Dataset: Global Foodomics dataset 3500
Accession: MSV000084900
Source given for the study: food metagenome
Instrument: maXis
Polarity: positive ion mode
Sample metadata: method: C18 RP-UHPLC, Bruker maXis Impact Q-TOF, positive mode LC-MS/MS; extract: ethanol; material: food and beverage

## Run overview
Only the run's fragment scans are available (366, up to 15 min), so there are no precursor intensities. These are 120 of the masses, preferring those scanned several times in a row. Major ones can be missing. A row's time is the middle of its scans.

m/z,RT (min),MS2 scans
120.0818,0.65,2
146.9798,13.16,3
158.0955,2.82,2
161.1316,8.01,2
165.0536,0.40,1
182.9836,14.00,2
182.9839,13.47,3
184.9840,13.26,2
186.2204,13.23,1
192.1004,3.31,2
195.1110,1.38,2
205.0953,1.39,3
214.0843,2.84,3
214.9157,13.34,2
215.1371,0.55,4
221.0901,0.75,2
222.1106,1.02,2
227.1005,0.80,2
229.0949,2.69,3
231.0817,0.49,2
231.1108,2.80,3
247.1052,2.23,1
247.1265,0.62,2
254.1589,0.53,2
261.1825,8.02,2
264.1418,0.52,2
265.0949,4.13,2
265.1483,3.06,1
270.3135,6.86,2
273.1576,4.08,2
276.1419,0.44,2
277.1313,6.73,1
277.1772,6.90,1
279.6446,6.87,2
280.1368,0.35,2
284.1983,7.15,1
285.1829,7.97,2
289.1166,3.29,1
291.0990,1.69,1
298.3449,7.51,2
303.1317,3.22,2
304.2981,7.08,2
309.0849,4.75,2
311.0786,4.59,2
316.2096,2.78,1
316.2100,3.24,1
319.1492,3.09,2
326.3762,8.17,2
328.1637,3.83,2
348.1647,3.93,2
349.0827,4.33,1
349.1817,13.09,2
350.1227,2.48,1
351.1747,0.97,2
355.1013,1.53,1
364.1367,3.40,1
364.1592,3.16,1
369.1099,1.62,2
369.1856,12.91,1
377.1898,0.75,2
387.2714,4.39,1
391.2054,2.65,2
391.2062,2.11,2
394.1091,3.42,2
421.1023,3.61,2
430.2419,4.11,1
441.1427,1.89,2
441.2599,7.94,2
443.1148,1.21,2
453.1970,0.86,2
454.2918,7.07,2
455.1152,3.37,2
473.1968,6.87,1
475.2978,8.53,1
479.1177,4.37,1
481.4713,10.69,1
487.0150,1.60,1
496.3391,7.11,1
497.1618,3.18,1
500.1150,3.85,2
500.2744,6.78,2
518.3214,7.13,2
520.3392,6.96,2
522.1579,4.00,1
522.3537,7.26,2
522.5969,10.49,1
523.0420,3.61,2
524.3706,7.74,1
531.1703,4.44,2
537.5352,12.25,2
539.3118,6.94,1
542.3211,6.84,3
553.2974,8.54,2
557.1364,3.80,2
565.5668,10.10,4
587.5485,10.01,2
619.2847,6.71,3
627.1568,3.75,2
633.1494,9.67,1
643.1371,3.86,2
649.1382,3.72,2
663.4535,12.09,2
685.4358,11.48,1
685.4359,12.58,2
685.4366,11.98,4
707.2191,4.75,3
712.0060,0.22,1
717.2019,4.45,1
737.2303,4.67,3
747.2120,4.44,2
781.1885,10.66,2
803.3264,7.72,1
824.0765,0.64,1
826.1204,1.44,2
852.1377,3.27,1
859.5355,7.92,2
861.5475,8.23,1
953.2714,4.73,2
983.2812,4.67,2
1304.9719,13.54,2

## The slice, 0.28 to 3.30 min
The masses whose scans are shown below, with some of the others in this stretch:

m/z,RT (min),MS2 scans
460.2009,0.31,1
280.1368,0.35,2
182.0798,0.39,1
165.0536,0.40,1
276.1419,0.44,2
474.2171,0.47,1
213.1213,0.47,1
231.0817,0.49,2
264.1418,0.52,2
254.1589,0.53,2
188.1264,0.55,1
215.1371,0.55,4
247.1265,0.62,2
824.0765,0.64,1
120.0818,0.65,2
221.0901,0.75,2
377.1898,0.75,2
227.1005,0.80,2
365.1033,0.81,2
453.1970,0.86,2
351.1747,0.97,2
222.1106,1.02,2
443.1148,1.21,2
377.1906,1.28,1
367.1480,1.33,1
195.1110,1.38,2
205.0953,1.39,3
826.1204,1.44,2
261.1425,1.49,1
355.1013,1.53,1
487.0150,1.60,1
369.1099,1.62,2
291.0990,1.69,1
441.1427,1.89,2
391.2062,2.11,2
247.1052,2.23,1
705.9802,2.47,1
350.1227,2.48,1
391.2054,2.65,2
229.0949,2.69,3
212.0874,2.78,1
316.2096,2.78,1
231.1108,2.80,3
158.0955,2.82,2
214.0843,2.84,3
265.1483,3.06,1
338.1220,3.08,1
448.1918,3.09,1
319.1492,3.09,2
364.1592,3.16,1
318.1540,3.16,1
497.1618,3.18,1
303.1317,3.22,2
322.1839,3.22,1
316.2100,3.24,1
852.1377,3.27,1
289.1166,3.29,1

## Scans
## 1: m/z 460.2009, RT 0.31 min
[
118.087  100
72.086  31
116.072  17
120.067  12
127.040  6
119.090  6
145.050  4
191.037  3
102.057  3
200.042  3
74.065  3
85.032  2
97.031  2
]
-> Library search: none. No formula scored well. Fragments with one fitting formula: 118.087 C5H12NO2+, 116.072 C5H10NO2+.

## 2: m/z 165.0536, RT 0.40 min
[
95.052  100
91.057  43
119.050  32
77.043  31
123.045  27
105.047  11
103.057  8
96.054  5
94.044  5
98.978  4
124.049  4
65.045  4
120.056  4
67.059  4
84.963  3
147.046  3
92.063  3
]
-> Best ion formula, uncertain: C9H9O3+. This ion alone may not settle the call. Much of the strong signal is not assigned to this ion.

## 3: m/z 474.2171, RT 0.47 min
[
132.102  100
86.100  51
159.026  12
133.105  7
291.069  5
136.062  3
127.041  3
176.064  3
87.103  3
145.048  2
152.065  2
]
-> Ion C19H32N5O9+, likely [M+H]+ of C19H31N5O9; structure open. Class: Polypeptides. This scan alone may not settle the call.
Structure candidates for C19H31N5O9 [M+H]+, most likely first:
- 0.14 CC(C)C(N)C(=O)NC(CC(=O)O)C(=O)NCC(=O)N1CCCC1C(=O)NC(CO)C(=O)O (in silico)
- 0.86 something else
Annotated peaks:
- 132.102: C6H14NO2+
- 291.069: C11H15O9+

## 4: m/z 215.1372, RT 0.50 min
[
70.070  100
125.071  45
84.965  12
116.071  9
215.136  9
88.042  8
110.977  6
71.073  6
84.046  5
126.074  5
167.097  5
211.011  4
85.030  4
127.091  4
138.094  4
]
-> The ion is C10H19N2O3+. This scan alone may not settle the call. Much of the strong signal is not assigned to this ion.

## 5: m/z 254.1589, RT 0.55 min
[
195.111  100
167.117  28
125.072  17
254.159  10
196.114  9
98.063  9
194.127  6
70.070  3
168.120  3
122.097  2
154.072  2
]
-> [M+H]+ of C11H19N5O2; a weak lead is Verpacamide A, NC(N)=NCCCC1NC(=O)C2CCCN2C1=O or something close to it. Class: Carboxylic acids and derivatives.
Annotated peaks:
- 125.072: C6H9N2O+
- 167.117: C9H15N2O+
- 194.127: C10H16N3O+
- 195.111: C10H15N2O2+
- 254.159: precursor

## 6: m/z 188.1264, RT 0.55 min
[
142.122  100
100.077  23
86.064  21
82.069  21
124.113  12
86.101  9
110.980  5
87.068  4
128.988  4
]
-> Ion C9H18NO3+, likely [M+H]+ of C9H17NO3; structure open. Class: Carboxylic acids and derivatives. This scan alone may not settle the call.
Structure candidates for C9H17NO3 [M+H]+, most likely first:
- 0.07 1-butyl-4-hydroxypyrrolidine-2-carboxylic acid, CCCCN1CC(O)CC1C(=O)O
- 0.07 4-methyl-2-(2-oxopropylamino)pentanoic acid, CC(=O)CNC(CC(C)C)C(=O)O
- 0.05 4-hydroxy-1-(2-methylpropyl)pyrrolidine-2-carboxylic acid, CC(C)CN1CC(O)CC1C(=O)O
- 0.81 something else
Annotated peaks:
- 124.113: C8H14N+
- 142.122: C8H16NO+

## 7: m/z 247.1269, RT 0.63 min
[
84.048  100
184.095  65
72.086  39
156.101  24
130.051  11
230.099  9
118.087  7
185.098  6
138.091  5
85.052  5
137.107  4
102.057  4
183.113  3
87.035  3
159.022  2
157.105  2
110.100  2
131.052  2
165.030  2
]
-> Best ion formula, uncertain: C10H19N2O5+. This scan alone may not settle the call. Much of the strong signal is not assigned to this ion.

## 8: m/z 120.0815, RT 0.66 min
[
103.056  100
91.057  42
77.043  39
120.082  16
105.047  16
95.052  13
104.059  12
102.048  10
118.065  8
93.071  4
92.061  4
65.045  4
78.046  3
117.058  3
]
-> Best ion formula, uncertain: C8H10N+. This scan alone may not settle the call. Much of the strong signal is not assigned to this ion.

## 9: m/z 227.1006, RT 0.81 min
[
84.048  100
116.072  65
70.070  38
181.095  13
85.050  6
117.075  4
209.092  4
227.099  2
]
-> The ion is C10H15N2O4+. This scan alone may not settle the call. Much of the strong signal is not assigned to this ion.

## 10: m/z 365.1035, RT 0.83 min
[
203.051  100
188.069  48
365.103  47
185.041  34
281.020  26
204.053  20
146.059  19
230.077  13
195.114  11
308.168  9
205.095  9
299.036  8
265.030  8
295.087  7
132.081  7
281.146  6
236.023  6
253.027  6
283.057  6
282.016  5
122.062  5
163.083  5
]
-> Ion C12H22NaO11+, likely [M+Na]+ of C12H22O11; structure open.
Annotated peaks:
- 185.041: C6H10NaO5+
- 203.051: C6H12NaO6+
- 365.103: precursor

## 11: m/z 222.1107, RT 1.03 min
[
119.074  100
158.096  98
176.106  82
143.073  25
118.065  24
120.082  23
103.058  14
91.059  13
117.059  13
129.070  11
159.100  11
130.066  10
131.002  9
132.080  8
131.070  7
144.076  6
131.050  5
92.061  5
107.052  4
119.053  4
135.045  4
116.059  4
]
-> Tentatively 2-(2-oxopropylamino)-3-phenylpropanoic acid, CC(=O)CNC(Cc1ccccc1)C(=O)O (C12H15NO3, [M+H]+). Class: Carboxylic acids and derivatives.
Structure candidates for C12H15NO3 [M+H]+, most likely first:
- 0.62 2-(2-oxopropylamino)-3-phenylpropanoic acid, CC(=O)CNC(Cc1ccccc1)C(=O)O
- 0.38 something else
Annotated peaks:
- 118.065: C8H8N+
- 129.070: C10H9+
- 130.066: C9H8N+
- 131.050: C9H7O+
- 131.070: C6H11O3+
- 132.080: C9H10N+
- 135.045: C8H7O2+
- 158.096: C11H12N+
- 176.106: C11H14NO+

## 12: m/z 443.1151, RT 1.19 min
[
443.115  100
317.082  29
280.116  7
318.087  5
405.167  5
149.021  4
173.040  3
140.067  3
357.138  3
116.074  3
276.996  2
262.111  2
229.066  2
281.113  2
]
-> Likely Cc1occc(=O)c1OC1OC(COC2OCC(O)(CO)C2O)C(O)C(O)C1O or a close isomer (C17H24O12, [M+Na]+).
Structure candidates for C17H24O12 [M+Na]+, most likely first:
- 0.06 Cc1occc(=O)c1OC1OC(COC2OCC(O)(CO)C2O)C(O)C(O)C1O
- 0.06 Cc1occc(=O)c1OC1OC(COC2OCC(O)C(O)C2O)C(O)C(O)C1O
- 0.88 something else
Annotated peaks:
- 317.082: C11H18NaO9+
- 443.115: precursor

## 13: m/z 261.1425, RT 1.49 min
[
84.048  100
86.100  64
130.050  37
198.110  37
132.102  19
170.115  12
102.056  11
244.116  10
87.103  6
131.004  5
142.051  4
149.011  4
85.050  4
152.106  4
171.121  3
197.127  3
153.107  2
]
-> Best ion formula, uncertain: C11H21N2O5+. This scan alone may not settle the call. Much of the strong signal is not assigned to this ion.

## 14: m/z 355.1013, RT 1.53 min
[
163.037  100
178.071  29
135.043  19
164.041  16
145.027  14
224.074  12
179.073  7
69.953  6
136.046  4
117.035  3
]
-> [M+H]+ of C16H18O9; a weak lead is Chlorogenic Acid, O=C(C=Cc1ccc(O)c(O)c1)OC1CC(O)(C(=O)O)CC(O)C1O or something close to it. This ion alone may not settle the call.
Annotated peaks:
- 135.043: C8H7O2+
- 145.027: C9H5O2+
- 163.037: C9H7O3+

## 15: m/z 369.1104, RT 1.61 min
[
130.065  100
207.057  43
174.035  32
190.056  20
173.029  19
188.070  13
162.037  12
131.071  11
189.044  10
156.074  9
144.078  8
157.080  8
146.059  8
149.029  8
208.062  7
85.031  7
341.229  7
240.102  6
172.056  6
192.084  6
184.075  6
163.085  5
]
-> [M+H]+ of C16H20N2O6S, probably 3-Indolylmethyldesulfoglucosinolate, OCC1OC(SC(Cc2c[nH]c3ccccc23)=NO)C(O)C(O)C1O.
Structure candidates for C16H20N2O6S [M+H]+, most likely first:
- 0.74 3-Indolylmethyldesulfoglucosinolate, OCC1OC(SC(Cc2c[nH]c3ccccc23)=NO)C(O)C(O)C1O
- 0.26 something else
Annotated peaks:
- 130.065: C9H8N+ indolylmethyl (quinolinium)
- 146.059: C9H8NO+
- 157.080: C7H13N2S+
- 162.037: C9H8NS+
- 163.085: C9H11N2O+
- 174.035: C10H8NS+
- 184.075: C12H10NO+
- 188.070: C11H10NO2+
- 207.057: C10H11N2OS+ from *SC(Cc1c[nH]c2ccccc12)=NO

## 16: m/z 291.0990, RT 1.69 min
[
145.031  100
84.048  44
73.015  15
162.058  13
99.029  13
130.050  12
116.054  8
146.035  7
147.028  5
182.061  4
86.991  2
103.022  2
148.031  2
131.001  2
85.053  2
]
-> Tentatively CC=CSCC(NC(=O)CCC(N)C(=O)O)C(=O)O (C11H18N2O5S, [M+H]+). Class: Carboxylic acids and derivatives.
Structure candidates for C11H18N2O5S [M+H]+, most likely first:
- 0.64 CC=CSCC(NC(=O)CCC(N)C(=O)O)C(=O)O
- 0.36 something else
Annotated peaks:
- 130.050: C5H8NO3+
- 145.031: C6H9O2S+
- 162.058: C6H12NO2S+

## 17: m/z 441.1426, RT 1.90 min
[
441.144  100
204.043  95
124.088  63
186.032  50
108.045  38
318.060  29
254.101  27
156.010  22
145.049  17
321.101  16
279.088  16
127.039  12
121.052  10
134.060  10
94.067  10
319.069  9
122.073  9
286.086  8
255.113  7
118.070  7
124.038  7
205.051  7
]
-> [M+H]+ of C18H24N4O7S, probably Cc1cc(C)nc(NS(=O)(=O)c2ccc(NC3OC(CO)C(O)C(O)C3O)cc2)n1. Class: Benzene and substituted derivatives.
Structure candidates for C18H24N4O7S [M+H]+, most likely first:
- 0.73 Cc1cc(C)nc(NS(=O)(=O)c2ccc(NC3OC(CO)C(O)C(O)C3O)cc2)n1
- 0.27 something else
Annotated peaks:
- 94.067: C6H8N+
- 108.045: C6H6NO+
- 118.070: C5H12NS+
- 121.052: C5H5N4+
- 122.073: C3H12N3S+
- 124.038: C6H6NO2+
- 124.088: C6H10N3+ from *Nc1nc(C)cc(C)n1
- 127.039: C6H7O3+
- 134.060: C8H8NO+
- 156.010: C6H6NO2S+
- 441.144: precursor

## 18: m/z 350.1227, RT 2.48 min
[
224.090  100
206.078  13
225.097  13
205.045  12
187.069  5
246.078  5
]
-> Ion C17H20NO7+, likely [M+H]+ of C17H19NO7; structure open.
Annotated peaks:
- 224.090: C11H14NO4+
- 246.078: C13H12NO4+

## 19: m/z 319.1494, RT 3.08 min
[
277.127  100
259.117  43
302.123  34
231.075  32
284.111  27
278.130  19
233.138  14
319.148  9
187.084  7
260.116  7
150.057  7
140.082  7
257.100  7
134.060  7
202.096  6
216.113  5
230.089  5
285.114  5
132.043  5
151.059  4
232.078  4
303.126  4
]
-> Best ion formula, uncertain: C14H19N6O3+.
Annotated peaks:
- 132.043: C8H6NO+
- 134.060: C8H8NO+
- 140.082: C6H10N3O+
- 151.059: C6H7N4O+
- 202.096: C11H12N3O+
- 216.113: C12H14N3O+
- 231.075: C12H11N2O3+
- 233.138: C12H17N4O+
- 257.100: C13H13N4O2+
- 259.117: C13H15N4O2+
- 260.116: C12H14N5O2+
- 277.127: C13H17N4O3+
- 284.111: C14H14N5O2+
- 302.123: C14H16N5O3+
- 319.148: precursor

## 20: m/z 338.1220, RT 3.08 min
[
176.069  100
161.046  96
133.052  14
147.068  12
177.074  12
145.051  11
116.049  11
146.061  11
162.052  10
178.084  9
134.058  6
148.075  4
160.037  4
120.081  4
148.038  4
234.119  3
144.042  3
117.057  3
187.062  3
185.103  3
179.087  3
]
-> Ion C16H20NO7+, likely [M+H]+ of C16H19NO7; structure open.
Annotated peaks:
- 116.049: C8H6N+
- 146.061: C9H8NO+
- 176.069: C10H10NO2+
- 178.084: C10H12NO2+

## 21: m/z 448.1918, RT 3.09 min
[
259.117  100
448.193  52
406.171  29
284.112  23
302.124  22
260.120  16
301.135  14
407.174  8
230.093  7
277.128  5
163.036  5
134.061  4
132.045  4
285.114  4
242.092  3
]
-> Tentatively NC1=NC2NCC(CNc3ccc(C(=O)NC(CCC(=O)O)C(=O)O)cc3)NC2C(=O)N1 (C19H25N7O6, [M+H]+). Class: Carboxylic acids and derivatives.
Structure candidates for C19H25N7O6 [M+H]+, most likely first:
- 0.58 NC1=NC2NCC(CNc3ccc(C(=O)NC(CCC(=O)O)C(=O)O)cc3)NC2C(=O)N1
- 0.42 something else
Annotated peaks:
- 134.061: C8H8NO+
- 277.128: C13H17N4O3+
- 301.135: C13H21N2O6+
- 302.124: C14H16N5O3+
- 406.171: C18H24N5O6+
- 448.193: precursor

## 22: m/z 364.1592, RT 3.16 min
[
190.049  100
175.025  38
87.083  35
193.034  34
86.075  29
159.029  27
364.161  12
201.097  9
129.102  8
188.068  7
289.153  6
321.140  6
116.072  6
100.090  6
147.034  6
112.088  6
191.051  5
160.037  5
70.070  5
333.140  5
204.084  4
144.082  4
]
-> Best ion formula, uncertain: C16H22N5O5+.
Annotated peaks:
- 112.088: C5H10N3+
- 116.072: C5H10NO2+
- 129.102: C6H13N2O+
- 190.049: C10H8NO3+
- 193.034: C7H5N4O3+
- 201.097: C7H13N4O3+
- 364.161: precursor

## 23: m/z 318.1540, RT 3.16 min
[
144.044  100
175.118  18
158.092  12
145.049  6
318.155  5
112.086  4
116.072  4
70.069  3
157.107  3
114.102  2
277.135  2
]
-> Tentatively N-(1H-indolyl-3-carbonyl)-arginine (2), N=C(N)NCCCC(NC(=O)c1c[nH]c2ccccc12)C(=O)O (C15H19N5O3, [M+H]+). Class: Carboxylic acids and derivatives.
Structure candidates for C15H19N5O3 [M+H]+, most likely first:
- 0.55 N-(1H-indolyl-3-carbonyl)-arginine (2), N=C(N)NCCCC(NC(=O)c1c[nH]c2ccccc12)C(=O)O
- 0.45 something else
Annotated peaks:
- 112.086: C5H10N3+
- 144.044: C9H6NO+
- 158.092: C6H12N3O2+
- 175.118: C6H15N4O2+
- 318.155: precursor

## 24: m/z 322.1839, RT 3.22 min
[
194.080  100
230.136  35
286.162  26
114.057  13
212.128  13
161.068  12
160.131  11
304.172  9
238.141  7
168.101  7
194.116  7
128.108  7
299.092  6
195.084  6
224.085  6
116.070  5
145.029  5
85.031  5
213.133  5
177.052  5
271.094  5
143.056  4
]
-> Ion C14H28NO7+, likely [M+H]+ of C14H27NO7; structure open. This scan alone may not settle the call.
Annotated peaks:
- 116.070: C5H10NO2+
- 128.108: C7H14NO+
- 145.029: C9H5O2+
- 160.131: C8H18NO2+
- 168.101: C9H14NO2+
- 194.116: C11H16NO2+
- 212.128: C11H18NO3+
- 230.136: C11H20NO4+
- 238.141: C13H20NO3+
- 286.162: C14H24NO5+
- 304.172: C14H26NO6+

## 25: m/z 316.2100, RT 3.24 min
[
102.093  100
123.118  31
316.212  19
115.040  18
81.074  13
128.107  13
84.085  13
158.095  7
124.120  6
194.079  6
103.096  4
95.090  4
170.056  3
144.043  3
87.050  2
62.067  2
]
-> Best ion formula, uncertain: C16H30NO5+. This scan alone may not settle the call. Much of the strong signal is not assigned to this ion.

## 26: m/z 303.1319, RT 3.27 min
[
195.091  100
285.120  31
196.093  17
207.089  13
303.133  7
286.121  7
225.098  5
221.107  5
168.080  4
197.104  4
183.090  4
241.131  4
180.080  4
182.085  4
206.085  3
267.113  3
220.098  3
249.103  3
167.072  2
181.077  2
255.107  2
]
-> Tentatively Aspergillspin B, OCC(O)C(O)CC(O)c1nccc2c1[nH]c1ccccc12 (C16H18N2O4, [M+H]+). Class: Harmala alkaloids.
Structure candidates for C16H18N2O4 [M+H]+, most likely first:
- 0.61 Aspergillspin B, OCC(O)C(O)CC(O)c1nccc2c1[nH]c1ccccc12
- 0.39 something else
Annotated peaks:
- 168.080: C12H10N+
- 183.090: C12H11N2+
- 195.091: C13H11N2+
- 207.089: C14H11N2+
- 221.107: C15H13N2+
- 241.131: C15H17N2O+
- 285.120: C16H17N2O3+
- 303.133: precursor

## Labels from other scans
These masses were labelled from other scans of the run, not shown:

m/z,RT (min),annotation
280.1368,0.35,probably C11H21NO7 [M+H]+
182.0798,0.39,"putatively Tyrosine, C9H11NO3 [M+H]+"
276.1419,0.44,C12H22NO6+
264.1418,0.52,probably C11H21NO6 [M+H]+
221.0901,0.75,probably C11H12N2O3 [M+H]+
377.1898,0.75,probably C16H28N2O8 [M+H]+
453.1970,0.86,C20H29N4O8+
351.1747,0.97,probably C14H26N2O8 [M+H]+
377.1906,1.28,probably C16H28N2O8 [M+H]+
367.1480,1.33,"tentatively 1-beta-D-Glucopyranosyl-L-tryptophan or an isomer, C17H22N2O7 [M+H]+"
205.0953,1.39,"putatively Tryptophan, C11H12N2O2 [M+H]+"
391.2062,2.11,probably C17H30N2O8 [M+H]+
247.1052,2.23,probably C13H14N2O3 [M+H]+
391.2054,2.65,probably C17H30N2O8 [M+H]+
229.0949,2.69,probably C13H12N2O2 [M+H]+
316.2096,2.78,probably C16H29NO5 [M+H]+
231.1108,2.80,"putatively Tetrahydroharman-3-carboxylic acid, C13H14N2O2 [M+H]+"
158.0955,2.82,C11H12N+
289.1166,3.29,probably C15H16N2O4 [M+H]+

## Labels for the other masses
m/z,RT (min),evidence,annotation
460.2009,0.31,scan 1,unlabelled
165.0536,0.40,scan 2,tentatively C9H9O3+ (the spectrum may be mixed)
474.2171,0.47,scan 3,probably C19H31N5O9 [M+H]+
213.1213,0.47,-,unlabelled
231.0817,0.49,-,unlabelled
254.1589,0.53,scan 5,"tentatively Verpacamide A or an isomer, C11H19N5O2 [M+H]+"
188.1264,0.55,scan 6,probably C9H17NO3 [M+H]+
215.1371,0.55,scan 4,probably C10H19N2O3+ (the spectrum may be mixed)
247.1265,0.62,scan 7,tentatively C10H19N2O5+ (the spectrum may be mixed)
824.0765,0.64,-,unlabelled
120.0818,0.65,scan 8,tentatively C8H10N+ (the spectrum may be mixed)
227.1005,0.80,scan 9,probably C10H15N2O4+ (the spectrum may be mixed)
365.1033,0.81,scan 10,probably C12H22O11 [M+Na]+
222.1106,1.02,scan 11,"tentatively 2-(2-oxopropylamino)-3-phenylpropanoic acid, C12H15NO3 [M+H]+"
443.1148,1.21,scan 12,"likely Cc1occc(=O)c1OC1OC(COC2OCC(O)(CO)C2O)C(O)C(O)C1O or an isomer, C17H24O12 [M+Na]+"
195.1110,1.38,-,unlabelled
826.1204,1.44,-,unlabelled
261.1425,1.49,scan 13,tentatively C11H21N2O5+ (the spectrum may be mixed)
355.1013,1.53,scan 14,"tentatively Chlorogenic Acid or an isomer, C16H18O9 [M+H]+"
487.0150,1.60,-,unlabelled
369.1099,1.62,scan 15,"likely 3-Indolylmethyldesulfoglucosinolate, C16H20N2O6S [M+H]+"
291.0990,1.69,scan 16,"tentatively CC=CSCC(NC(=O)CCC(N)C(=O)O)C(=O)O, C11H18N2O5S [M+H]+"
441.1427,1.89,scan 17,"likely Cc1cc(C)nc(NS(=O)(=O)c2ccc(NC3OC(CO)C(O)C(O)C3O)cc2)n1, C18H24N4O7S [M+H]+"
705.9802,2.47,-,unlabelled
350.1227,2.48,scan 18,probably C17H19NO7 [M+H]+
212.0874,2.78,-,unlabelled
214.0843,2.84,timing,probably [M+H-NH3]+ of the molecule that gives 231.1108 (putatively Tetrahydroharman-3-carboxylic acid)
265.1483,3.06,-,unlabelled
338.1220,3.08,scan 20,probably C16H19NO7 [M+H]+
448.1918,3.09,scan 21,"tentatively NC1=NC2NCC(CNc3ccc(C(=O)NC(CCC(=O)O)C(=O)O)cc3)NC2C(=O)N1, C19H25N7O6 [M+H]+"
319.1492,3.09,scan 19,tentatively C14H19N6O3+
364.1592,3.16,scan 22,tentatively C16H22N5O5+
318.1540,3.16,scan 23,"tentatively N-(1H-indolyl-3-carbonyl)-arginine (2), C15H19N5O3 [M+H]+"
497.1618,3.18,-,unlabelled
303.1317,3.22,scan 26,"tentatively Aspergillspin B, C16H18N2O4 [M+H]+"
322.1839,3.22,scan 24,probably C14H27NO7 [M+H]+
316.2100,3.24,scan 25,tentatively C16H30NO5+ (the spectrum may be mixed)
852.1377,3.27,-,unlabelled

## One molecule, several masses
- At 2.80 min, 2 masses probably come from one molecule, putatively Tetrahydroharman-3-carboxylic acid (C13H14N2O2): 231.1108 [M+H]+ and 214.0843 [M+H-NH3]+.